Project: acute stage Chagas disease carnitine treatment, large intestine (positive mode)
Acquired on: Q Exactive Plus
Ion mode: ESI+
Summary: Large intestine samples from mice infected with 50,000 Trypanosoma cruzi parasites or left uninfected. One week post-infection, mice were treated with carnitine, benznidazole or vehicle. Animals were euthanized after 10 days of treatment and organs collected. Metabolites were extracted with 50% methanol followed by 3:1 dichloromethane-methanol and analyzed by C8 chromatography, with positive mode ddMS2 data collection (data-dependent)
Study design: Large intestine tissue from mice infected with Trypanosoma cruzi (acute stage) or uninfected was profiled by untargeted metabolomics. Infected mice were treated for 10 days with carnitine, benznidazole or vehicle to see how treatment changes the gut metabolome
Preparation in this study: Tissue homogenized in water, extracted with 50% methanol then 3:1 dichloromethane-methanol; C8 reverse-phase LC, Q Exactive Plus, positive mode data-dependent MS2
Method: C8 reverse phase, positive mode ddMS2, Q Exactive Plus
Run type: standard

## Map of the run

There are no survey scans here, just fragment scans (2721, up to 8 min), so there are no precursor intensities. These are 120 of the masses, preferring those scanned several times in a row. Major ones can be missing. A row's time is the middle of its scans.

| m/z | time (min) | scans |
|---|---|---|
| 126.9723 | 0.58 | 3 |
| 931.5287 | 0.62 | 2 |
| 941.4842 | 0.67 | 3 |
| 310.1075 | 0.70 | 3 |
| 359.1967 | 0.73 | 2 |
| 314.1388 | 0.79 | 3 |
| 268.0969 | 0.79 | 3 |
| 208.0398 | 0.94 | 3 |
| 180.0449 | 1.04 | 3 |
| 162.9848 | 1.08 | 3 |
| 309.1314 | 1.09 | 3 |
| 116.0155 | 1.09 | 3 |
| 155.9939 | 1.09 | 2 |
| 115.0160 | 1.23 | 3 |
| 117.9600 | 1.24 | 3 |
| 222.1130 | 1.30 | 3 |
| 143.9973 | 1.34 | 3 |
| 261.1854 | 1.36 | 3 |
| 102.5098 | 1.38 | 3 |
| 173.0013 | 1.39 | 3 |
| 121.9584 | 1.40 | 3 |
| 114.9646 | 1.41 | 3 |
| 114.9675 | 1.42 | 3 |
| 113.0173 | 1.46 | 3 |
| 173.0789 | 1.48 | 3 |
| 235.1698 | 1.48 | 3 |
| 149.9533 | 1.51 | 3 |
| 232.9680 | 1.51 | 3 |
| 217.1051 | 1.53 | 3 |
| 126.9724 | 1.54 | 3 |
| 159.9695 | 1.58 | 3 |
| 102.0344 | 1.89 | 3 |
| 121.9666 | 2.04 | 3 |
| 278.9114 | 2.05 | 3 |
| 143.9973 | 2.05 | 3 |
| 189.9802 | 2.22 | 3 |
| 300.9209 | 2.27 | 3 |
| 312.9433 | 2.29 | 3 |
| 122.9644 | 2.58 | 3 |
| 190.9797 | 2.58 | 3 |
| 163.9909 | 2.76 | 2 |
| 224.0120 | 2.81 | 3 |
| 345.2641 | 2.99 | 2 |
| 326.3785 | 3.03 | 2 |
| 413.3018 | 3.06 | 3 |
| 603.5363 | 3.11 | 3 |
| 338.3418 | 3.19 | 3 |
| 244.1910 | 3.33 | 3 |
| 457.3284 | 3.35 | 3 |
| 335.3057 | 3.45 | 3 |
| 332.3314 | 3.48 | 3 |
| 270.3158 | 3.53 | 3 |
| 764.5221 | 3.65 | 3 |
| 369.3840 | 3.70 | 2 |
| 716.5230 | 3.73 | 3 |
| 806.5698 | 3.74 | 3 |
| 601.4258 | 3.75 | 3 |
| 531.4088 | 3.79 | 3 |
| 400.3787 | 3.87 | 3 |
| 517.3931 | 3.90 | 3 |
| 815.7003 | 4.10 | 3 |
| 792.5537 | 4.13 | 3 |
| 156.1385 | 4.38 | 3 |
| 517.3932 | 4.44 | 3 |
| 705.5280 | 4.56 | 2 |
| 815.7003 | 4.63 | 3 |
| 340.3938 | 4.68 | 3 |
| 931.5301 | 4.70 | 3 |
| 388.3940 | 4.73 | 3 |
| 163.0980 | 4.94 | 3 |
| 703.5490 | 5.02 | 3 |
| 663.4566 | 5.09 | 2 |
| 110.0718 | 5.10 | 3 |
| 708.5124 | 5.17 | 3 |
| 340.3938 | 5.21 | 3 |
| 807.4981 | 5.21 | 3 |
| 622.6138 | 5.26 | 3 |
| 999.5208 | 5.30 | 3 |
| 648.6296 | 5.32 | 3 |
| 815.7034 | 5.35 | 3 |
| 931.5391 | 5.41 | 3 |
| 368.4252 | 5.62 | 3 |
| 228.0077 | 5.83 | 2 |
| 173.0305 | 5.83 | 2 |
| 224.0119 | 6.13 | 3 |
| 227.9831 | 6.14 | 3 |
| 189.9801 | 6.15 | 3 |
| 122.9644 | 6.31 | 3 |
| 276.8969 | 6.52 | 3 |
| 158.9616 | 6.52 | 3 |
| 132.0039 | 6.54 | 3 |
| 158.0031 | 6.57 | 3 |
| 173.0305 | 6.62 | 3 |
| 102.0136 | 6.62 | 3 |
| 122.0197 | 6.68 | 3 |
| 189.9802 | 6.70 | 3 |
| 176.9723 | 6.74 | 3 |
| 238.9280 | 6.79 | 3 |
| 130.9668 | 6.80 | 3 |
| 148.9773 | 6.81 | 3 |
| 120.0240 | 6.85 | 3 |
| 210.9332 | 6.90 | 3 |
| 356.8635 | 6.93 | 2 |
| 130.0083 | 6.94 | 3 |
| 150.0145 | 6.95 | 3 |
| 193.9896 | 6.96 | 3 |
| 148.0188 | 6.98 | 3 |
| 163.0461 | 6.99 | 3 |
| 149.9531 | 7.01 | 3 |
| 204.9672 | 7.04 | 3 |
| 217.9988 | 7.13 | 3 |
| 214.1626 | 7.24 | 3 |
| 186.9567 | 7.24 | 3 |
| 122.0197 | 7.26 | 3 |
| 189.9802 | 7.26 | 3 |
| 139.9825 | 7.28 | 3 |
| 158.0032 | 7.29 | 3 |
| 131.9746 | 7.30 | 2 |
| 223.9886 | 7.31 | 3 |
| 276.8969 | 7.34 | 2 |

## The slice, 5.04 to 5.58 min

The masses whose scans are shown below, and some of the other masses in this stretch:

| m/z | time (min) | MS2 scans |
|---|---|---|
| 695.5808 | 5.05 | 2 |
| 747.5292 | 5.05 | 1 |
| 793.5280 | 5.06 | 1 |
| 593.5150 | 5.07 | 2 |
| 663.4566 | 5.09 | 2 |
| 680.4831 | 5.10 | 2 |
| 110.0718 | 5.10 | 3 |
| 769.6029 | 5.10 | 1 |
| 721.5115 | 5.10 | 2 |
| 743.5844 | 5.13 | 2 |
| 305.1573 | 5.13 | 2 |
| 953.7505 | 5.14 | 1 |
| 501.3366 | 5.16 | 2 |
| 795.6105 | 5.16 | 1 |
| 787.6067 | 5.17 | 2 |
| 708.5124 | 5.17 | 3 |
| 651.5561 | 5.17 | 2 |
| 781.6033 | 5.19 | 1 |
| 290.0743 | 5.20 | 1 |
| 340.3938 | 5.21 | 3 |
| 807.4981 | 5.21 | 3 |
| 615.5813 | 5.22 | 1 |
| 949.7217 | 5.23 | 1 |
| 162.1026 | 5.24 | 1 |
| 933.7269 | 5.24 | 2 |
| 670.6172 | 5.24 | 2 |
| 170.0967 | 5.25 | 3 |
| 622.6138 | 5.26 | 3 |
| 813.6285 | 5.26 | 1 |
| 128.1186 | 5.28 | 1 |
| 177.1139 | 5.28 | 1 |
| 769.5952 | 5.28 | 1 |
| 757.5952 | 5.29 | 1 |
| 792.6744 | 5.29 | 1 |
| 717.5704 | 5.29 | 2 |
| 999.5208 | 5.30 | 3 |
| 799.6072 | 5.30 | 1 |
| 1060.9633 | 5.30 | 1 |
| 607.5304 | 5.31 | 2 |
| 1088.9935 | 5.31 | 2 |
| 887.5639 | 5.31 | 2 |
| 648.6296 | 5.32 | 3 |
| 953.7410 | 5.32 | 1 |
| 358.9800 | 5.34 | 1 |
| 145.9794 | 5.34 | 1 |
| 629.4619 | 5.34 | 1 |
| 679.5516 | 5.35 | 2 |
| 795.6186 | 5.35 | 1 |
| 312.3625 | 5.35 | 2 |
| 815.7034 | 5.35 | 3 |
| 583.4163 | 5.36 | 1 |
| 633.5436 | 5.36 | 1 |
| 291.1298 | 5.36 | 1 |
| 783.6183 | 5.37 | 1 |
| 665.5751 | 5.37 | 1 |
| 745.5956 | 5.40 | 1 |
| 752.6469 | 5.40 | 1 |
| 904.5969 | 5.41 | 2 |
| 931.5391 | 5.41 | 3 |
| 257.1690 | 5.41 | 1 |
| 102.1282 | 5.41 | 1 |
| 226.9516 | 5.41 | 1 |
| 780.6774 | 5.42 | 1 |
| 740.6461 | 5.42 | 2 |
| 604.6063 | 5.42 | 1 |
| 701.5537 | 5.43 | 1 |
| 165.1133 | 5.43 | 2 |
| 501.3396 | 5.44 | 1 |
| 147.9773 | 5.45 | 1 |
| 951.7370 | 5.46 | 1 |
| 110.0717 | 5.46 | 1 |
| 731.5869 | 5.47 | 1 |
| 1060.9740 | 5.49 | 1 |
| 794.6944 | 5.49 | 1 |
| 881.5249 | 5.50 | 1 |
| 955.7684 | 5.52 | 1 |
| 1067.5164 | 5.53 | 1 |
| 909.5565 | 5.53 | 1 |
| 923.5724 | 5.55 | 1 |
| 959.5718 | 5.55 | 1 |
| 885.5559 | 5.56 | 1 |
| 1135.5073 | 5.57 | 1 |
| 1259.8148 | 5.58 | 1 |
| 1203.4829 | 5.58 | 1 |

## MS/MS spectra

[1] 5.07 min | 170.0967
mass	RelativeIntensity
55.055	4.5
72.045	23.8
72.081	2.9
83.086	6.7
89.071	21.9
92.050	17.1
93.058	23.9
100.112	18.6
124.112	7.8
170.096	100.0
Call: The ion is C12H12N+.

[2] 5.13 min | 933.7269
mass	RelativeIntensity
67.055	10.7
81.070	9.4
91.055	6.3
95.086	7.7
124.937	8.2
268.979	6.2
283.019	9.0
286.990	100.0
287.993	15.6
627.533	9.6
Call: Small ions: 95.086 C7H11+, 91.055 C7H7+, 81.070 C6H9+, 67.055 C5H7+. Formula: undetermined. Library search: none.

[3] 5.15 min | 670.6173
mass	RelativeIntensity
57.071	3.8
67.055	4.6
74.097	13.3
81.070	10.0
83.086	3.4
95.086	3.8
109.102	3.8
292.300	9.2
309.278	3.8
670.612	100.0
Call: Small ions: 109.102 C8H13+, 95.086 C7H11+, 83.086 C6H11+, 81.070 C6H9+, 74.097 C4H12N+, 67.055 C5H7+, 57.071 C4H9+. Formula: undetermined. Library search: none.

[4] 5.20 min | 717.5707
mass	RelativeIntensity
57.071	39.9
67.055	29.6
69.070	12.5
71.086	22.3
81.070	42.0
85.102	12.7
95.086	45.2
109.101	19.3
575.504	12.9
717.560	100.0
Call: Small ions: 109.101 C8H13+, 95.086 C7H11+, 85.102 C6H13+, 81.070 C6H9+, 71.086 C5H11+, 69.070 C5H9+, 67.055 C5H7+, 57.071 C4H9+. Formula: undetermined. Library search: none.

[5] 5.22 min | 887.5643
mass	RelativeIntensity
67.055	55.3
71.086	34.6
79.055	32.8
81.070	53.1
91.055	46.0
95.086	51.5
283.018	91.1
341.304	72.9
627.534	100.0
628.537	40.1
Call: Tentative composition C55H75N4O6+. This scan alone may not settle the call.
Ranked candidates for C55H74N4O6 [M+H]+:
  Bacteriochlorophyll B, CC=C1c2cc3[nH]c4c(c3C)C(=O)C(C(=O)OC)c4c3nc(cc4[nH]c(cc(n2)C1C)c(C(C)=O)c4C)C(C)C3CCC(=O)OCC=C(C)CCCC(C)CCCC(C)CCCC(C)C, p=0.12
  C=Cc1c2[nH]c(c1C)C=C1NC(=C3c4[nH]c(c(C)c4C(=O)C3C(=O)OC)C=c3[nH]c(c(C=O)c3CC)=C2)C(CCC(=O)OCC=C(C)CCCC(C)CCCC(C)CCCC(C)C)C1C, p=0.03
  other, p=0.85
Assigned peaks:
  67.055 = C5H7+
  71.086 = C5H11+
  79.055 = C6H7+
  81.070 = C6H9+
  91.055 = C7H7+
  95.086 = C7H11+

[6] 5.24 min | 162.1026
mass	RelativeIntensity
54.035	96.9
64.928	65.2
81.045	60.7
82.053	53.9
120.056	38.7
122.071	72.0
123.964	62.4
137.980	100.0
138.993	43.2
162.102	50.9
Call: Tentative composition C9H12N3+. This spectrum alone may not be enough to confirm it.
Assigned peaks:
  54.035 = C3H4N+ loss of C6H8N2
  81.045 = C4H5N2+ loss of C5H7N
  120.056 = C6H6N3+ loss of C3H6
  122.071 = C6H8N3+ loss of C3H4
  162.102 = C9H12N3+ precursor

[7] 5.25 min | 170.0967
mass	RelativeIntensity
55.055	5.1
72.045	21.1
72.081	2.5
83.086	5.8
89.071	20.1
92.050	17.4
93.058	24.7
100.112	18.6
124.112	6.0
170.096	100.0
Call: The ion is C12H12N+.

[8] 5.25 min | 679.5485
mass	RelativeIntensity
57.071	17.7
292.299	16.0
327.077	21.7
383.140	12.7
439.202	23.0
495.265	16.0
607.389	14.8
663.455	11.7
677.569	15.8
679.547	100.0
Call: Small ions: 57.071 C4H9+. Formula: undetermined. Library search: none.

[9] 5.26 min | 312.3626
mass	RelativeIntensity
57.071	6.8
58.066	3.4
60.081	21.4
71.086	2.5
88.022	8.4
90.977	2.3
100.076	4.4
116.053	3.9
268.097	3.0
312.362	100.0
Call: Tentatively trimethyl(octadecyl)azanium, CCCCCCCCCCCCCCCCCC[N+](C)(C)C or a related isomer (C21H46N, [M]+). Class: Organonitrogen compounds.
Assigned peaks:
  57.071 = C4H9+
  58.066 = C3H8N+
  60.081 = C3H10N+
  71.086 = C5H11+
  312.362 = C21H46N+ precursor

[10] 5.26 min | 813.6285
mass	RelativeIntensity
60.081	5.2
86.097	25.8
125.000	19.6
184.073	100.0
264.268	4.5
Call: Small ions: 86.097 C5H12N+, 60.081 C3H10N+. Formula: undetermined. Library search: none.

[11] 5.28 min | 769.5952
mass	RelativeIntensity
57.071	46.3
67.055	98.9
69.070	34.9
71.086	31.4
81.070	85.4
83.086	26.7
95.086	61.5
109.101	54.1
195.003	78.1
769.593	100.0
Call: Tentatively the lipid PC O-36:4 (C44H82NO7P, [M+H]+). What was isolated is the M+1 isotope of that ion.

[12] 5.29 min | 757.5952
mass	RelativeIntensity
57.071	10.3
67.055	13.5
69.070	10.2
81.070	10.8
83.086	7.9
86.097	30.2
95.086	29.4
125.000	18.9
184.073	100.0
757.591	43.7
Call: Small ions: 95.086 C7H11+, 86.097 C5H12N+, 83.086 C6H11+, 81.070 C6H9+, 69.070 C5H9+, 67.055 C5H7+, 57.071 C4H9+. Formula: undetermined. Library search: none.

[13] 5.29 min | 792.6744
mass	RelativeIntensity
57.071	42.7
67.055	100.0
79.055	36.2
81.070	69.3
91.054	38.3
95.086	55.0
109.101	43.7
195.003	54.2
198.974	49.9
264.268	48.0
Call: Small ions: 109.101 C8H13+, 95.086 C7H11+, 91.054 C7H7+, 81.070 C6H9+, 79.055 C6H7+, 67.055 C5H7+, 57.071 C4H9+. Possible markers: 91.054 (benzyl or tropylium). Formula: undetermined. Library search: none.

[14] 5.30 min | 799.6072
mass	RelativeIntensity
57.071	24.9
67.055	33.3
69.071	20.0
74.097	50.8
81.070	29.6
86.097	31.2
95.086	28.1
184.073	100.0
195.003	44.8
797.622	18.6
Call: Small ions: 95.086 C7H11+, 86.097 C5H12N+, 81.070 C6H9+, 74.097 C4H12N+, 69.071 C5H9+, 67.055 C5H7+, 57.071 C4H9+. Formula: undetermined. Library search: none.

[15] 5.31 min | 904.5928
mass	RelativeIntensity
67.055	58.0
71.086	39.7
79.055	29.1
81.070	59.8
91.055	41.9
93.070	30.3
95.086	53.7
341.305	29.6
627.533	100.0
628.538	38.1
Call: Tentative composition C47H87NO13P+.
Assigned peaks:
  67.055 = C5H7+
  71.086 = C5H11+
  79.055 = C6H7+
  81.070 = C6H9+
  91.055 = C7H7+
  93.070 = C7H9+
  95.086 = C7H11+
  341.305 = C21H41O3+

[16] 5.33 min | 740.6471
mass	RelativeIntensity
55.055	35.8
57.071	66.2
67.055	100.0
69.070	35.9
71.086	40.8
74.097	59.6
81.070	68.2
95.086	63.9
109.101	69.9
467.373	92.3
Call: Small ions: 109.101 C8H13+, 95.086 C7H11+, 81.070 C6H9+, 74.097 C4H12N+, 71.086 C5H11+, 69.070 C5H9+, 67.055 C5H7+, 57.071 C4H9+, 55.055 C4H7+. Formula: undetermined. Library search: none.

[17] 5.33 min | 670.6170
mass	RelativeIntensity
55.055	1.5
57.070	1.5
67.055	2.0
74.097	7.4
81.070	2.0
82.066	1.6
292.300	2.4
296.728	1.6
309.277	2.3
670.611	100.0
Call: Small ions: 82.066 C5H8N+, 81.070 C6H9+, 74.097 C4H12N+, 67.055 C5H7+, 57.070 C4H9+. Formula: undetermined. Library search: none.

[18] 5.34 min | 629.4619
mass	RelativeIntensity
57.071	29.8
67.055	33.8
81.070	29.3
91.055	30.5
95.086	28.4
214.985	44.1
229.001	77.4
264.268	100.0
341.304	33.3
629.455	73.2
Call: Small ions: 95.086 C7H11+, 91.055 C7H7+, 81.070 C6H9+, 67.055 C5H7+, 57.071 C4H9+. Possible markers: 91.055 (benzyl or tropylium). Formula: undetermined. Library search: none.

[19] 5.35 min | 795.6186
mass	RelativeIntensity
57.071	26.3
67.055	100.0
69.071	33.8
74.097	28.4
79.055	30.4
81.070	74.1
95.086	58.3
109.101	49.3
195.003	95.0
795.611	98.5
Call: Small ions: 109.101 C8H13+, 95.086 C7H11+, 81.070 C6H9+, 79.055 C6H7+, 74.097 C4H12N+, 69.071 C5H9+, 67.055 C5H7+, 57.071 C4H9+. Formula: undetermined. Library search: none.

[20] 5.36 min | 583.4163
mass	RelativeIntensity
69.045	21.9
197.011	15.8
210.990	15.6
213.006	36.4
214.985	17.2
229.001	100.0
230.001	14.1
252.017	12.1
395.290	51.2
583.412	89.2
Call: Small ions: 69.045 C3H5N2+. Formula: undetermined. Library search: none.

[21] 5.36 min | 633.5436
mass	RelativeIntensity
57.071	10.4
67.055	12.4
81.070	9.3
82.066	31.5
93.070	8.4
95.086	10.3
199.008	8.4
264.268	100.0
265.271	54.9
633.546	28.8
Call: Small ions: 95.086 C7H11+, 93.070 C7H9+, 82.066 C5H8N+, 81.070 C6H9+, 67.055 C5H7+, 57.071 C4H9+. Formula: undetermined. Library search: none.

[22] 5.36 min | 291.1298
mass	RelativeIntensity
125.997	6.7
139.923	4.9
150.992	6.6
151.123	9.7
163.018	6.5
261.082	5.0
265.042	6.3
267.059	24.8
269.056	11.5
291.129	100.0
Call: The ion is C20H20P+.

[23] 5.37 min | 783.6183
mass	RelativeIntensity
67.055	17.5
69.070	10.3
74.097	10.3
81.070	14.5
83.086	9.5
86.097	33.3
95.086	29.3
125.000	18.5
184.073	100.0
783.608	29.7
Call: Small ions: 95.086 C7H11+, 86.097 C5H12N+, 83.086 C6H11+, 81.070 C6H9+, 74.097 C4H12N+, 69.070 C5H9+, 67.055 C5H7+. Formula: undetermined. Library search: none.

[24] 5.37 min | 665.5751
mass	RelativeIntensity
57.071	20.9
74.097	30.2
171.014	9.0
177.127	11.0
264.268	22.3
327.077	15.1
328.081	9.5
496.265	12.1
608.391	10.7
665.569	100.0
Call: Small ions: 74.097 C4H12N+, 57.071 C4H9+. Formula: undetermined. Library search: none.

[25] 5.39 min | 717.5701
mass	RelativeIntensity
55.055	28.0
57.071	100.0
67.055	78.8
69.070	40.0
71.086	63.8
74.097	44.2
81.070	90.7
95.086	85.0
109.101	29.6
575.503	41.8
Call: Small ions: 109.101 C8H13+, 95.086 C7H11+, 81.070 C6H9+, 74.097 C4H12N+, 71.086 C5H11+, 69.070 C5H9+, 67.055 C5H7+, 57.071 C4H9+, 55.055 C4H7+. Formula: undetermined. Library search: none.

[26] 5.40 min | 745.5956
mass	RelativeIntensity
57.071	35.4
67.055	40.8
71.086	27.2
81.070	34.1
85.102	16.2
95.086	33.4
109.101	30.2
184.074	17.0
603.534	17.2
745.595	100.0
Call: Small ions: 109.101 C8H13+, 95.086 C7H11+, 85.102 C6H13+, 81.070 C6H9+, 71.086 C5H11+, 67.055 C5H7+, 57.071 C4H9+. Tentative formulas, best first: C41H81N2O9+ 0.24. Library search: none.

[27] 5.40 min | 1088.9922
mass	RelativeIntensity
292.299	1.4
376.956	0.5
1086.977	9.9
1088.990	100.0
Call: The ion is C70H131NNaO5+. This ion alone may not settle the call.

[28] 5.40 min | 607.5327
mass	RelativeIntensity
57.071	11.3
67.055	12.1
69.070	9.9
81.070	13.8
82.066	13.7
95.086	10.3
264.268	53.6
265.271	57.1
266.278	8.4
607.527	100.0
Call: Small ions: 95.086 C7H11+, 82.066 C5H8N+, 81.070 C6H9+, 69.070 C5H9+, 67.055 C5H7+, 57.071 C4H9+. Formula: undetermined. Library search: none.

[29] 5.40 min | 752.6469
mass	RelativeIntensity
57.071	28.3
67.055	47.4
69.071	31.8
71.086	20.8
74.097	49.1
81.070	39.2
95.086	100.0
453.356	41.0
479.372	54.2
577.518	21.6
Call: Small ions: 95.086 C7H11+, 81.070 C6H9+, 74.097 C4H12N+, 71.086 C5H11+, 69.071 C5H9+, 67.055 C5H7+, 57.071 C4H9+. Formula: undetermined. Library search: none.

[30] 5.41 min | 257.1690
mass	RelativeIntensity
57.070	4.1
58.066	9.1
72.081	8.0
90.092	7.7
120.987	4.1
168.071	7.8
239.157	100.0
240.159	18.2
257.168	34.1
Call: Small ions: 90.092 C4H12NO+, 72.081 C4H10N+, 58.066 C3H8N+. Formula: undetermined. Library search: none.

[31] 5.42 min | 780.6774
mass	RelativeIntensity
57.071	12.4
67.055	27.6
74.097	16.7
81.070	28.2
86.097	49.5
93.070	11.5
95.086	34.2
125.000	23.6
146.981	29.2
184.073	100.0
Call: Small ions: 95.086 C7H11+, 93.070 C7H9+, 86.097 C5H12N+, 81.070 C6H9+, 74.097 C4H12N+, 67.055 C5H7+, 57.071 C4H9+. Formula: undetermined. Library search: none.

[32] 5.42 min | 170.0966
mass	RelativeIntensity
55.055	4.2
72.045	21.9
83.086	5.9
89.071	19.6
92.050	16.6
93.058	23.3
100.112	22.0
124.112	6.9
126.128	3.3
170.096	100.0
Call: The ion is C12H12N+.

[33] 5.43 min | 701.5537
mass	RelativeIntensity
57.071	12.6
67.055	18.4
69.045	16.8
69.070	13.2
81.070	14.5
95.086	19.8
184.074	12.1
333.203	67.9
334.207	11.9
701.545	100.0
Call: Small ions: 95.086 C7H11+, 81.070 C6H9+, 69.070 C5H9+, 69.045 C3H5N2+, 67.055 C5H7+, 57.071 C4H9+. Formula: undetermined. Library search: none.

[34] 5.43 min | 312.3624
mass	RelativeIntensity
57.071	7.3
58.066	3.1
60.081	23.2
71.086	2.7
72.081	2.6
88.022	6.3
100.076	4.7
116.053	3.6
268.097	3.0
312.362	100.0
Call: Tentatively trimethyl(octadecyl)azanium, CCCCCCCCCCCCCCCCCC[N+](C)(C)C or a related isomer (C21H46N, [M]+).
Assigned peaks:
  57.071 = C4H9+
  58.066 = C3H8N+
  60.081 = C3H10N+
  71.086 = C5H11+
  72.081 = C4H10N+
  312.362 = C21H46N+ precursor

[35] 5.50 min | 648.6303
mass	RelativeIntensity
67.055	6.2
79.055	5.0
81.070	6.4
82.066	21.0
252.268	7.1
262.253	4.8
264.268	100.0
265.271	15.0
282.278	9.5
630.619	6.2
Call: [M+H]+ of Cer 18:1;O2/24:1, C42H81NO3 (rule-based lipid annotation).
Assigned peaks:
  67.055 = C5H7+
  79.055 = C6H7+
  81.070 = C6H9+
  82.066 = C5H8N+
  262.253 = C18H32N+
  630.619 = C42H80NO2+ loss of H2O

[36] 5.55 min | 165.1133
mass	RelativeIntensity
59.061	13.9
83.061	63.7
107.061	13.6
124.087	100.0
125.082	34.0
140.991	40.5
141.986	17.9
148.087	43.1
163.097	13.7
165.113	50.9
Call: The ion is C8H13N4+.
Assigned peaks:
  59.061 = C2H7N2+ loss of C6H6N2
  83.061 = C4H7N2+ loss of C4H6N2
  107.061 = C6H7N2+ loss of C2H6N2
  124.087 = C6H10N3+ loss of C2H3N
  125.082 = C5H9N4+ loss of C3H4
  148.087 = C8H10N3+ loss of NH3
  165.113 = C8H13N4+ precursor

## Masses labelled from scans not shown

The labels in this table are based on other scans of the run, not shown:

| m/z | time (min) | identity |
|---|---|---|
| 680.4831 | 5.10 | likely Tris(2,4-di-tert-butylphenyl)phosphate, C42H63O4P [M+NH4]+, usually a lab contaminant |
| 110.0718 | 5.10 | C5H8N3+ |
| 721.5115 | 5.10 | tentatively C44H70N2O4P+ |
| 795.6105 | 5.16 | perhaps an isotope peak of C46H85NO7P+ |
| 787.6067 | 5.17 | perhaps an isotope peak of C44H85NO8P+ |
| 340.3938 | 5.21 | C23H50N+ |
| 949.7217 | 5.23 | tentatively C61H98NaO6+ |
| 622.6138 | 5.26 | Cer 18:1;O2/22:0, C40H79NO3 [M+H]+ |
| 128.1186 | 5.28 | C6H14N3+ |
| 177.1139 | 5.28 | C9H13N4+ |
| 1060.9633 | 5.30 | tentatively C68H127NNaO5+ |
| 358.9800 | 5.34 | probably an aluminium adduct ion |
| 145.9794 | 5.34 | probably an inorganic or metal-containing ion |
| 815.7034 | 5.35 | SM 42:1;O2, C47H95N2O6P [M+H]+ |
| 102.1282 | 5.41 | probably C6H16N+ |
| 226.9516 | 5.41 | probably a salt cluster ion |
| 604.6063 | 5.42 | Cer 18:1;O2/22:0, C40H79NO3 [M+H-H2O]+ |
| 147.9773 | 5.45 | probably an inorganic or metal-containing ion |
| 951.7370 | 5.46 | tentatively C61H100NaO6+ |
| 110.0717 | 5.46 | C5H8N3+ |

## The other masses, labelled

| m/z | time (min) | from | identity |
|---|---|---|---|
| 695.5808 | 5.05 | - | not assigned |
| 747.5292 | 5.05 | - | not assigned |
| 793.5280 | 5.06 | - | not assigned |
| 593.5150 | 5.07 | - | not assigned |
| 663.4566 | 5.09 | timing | probably [M+H]+ of the molecule that gives 680.4831 (likely Tris(2,4-di-tert-butylphenyl)phosphate), usually a lab contaminant |
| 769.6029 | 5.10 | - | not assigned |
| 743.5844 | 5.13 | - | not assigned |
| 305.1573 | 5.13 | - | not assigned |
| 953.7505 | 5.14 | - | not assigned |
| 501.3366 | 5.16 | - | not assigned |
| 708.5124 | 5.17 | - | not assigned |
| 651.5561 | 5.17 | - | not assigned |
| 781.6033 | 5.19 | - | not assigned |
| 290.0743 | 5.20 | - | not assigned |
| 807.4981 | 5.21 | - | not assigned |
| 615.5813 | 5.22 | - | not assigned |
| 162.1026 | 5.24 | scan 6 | tentatively C9H12N3+ |
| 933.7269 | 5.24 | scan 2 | not assigned |
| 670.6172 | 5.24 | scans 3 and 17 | not assigned |
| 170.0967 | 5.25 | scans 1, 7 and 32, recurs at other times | probably C12H12N+ (perhaps background, or a peak's tail) |
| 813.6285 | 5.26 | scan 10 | not assigned |
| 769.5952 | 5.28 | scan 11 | perhaps an isotope peak of C44H83NO7P+ |
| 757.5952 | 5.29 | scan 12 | not assigned |
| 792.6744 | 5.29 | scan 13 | not assigned |
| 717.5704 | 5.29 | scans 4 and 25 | not assigned |
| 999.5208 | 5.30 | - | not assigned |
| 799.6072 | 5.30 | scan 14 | not assigned |
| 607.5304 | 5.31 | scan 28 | not assigned |
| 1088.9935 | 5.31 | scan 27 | probably C70H131NNaO5+ |
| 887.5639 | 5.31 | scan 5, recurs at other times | tentatively C55H75N4O6+ (perhaps background, or a peak's tail) |
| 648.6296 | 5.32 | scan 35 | Cer 18:1;O2/24:1, C42H81NO3 [M+H]+ |
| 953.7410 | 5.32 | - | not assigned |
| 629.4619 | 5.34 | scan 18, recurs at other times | not assigned (perhaps background, or a peak's tail) |
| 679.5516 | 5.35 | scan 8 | not assigned |
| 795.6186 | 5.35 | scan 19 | not assigned |
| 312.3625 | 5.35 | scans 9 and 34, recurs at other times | tentatively trimethyl(octadecyl)azanium or an isomer, C21H46N [M]+, usually a lab contaminant (perhaps background, or a peak's tail) |
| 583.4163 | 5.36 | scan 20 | not assigned |
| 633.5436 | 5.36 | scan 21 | not assigned |
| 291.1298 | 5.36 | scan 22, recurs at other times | probably C20H20P+ (perhaps background, or a peak's tail) |
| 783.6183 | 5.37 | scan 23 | not assigned |
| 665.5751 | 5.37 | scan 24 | not assigned |
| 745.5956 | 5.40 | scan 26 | not assigned |
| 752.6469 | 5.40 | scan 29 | not assigned |
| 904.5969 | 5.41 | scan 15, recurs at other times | tentatively C47H87NO13P+ (perhaps background, or a peak's tail) |
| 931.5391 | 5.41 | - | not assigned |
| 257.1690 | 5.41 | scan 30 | not assigned |
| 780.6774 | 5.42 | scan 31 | not assigned |
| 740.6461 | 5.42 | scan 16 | not assigned |
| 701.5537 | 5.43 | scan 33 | not assigned |
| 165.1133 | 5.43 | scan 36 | C8H13N4+ |
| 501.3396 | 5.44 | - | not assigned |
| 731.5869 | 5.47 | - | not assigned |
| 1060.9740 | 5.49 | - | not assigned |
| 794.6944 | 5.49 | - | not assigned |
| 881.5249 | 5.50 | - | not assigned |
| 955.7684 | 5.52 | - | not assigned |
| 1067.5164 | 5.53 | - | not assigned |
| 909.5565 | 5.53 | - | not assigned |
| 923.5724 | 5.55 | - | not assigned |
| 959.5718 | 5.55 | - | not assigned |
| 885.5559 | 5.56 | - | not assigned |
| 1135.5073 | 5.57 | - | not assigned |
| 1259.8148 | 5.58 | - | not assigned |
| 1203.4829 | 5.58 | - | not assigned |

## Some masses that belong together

- At 5.10 min, 2 masses probably come from one molecule, likely Tris(2,4-di-tert-butylphenyl)phosphate (C42H63O4P), usually a lab contaminant: 680.4831 [M+NH4]+ and 663.4566 [M+H]+.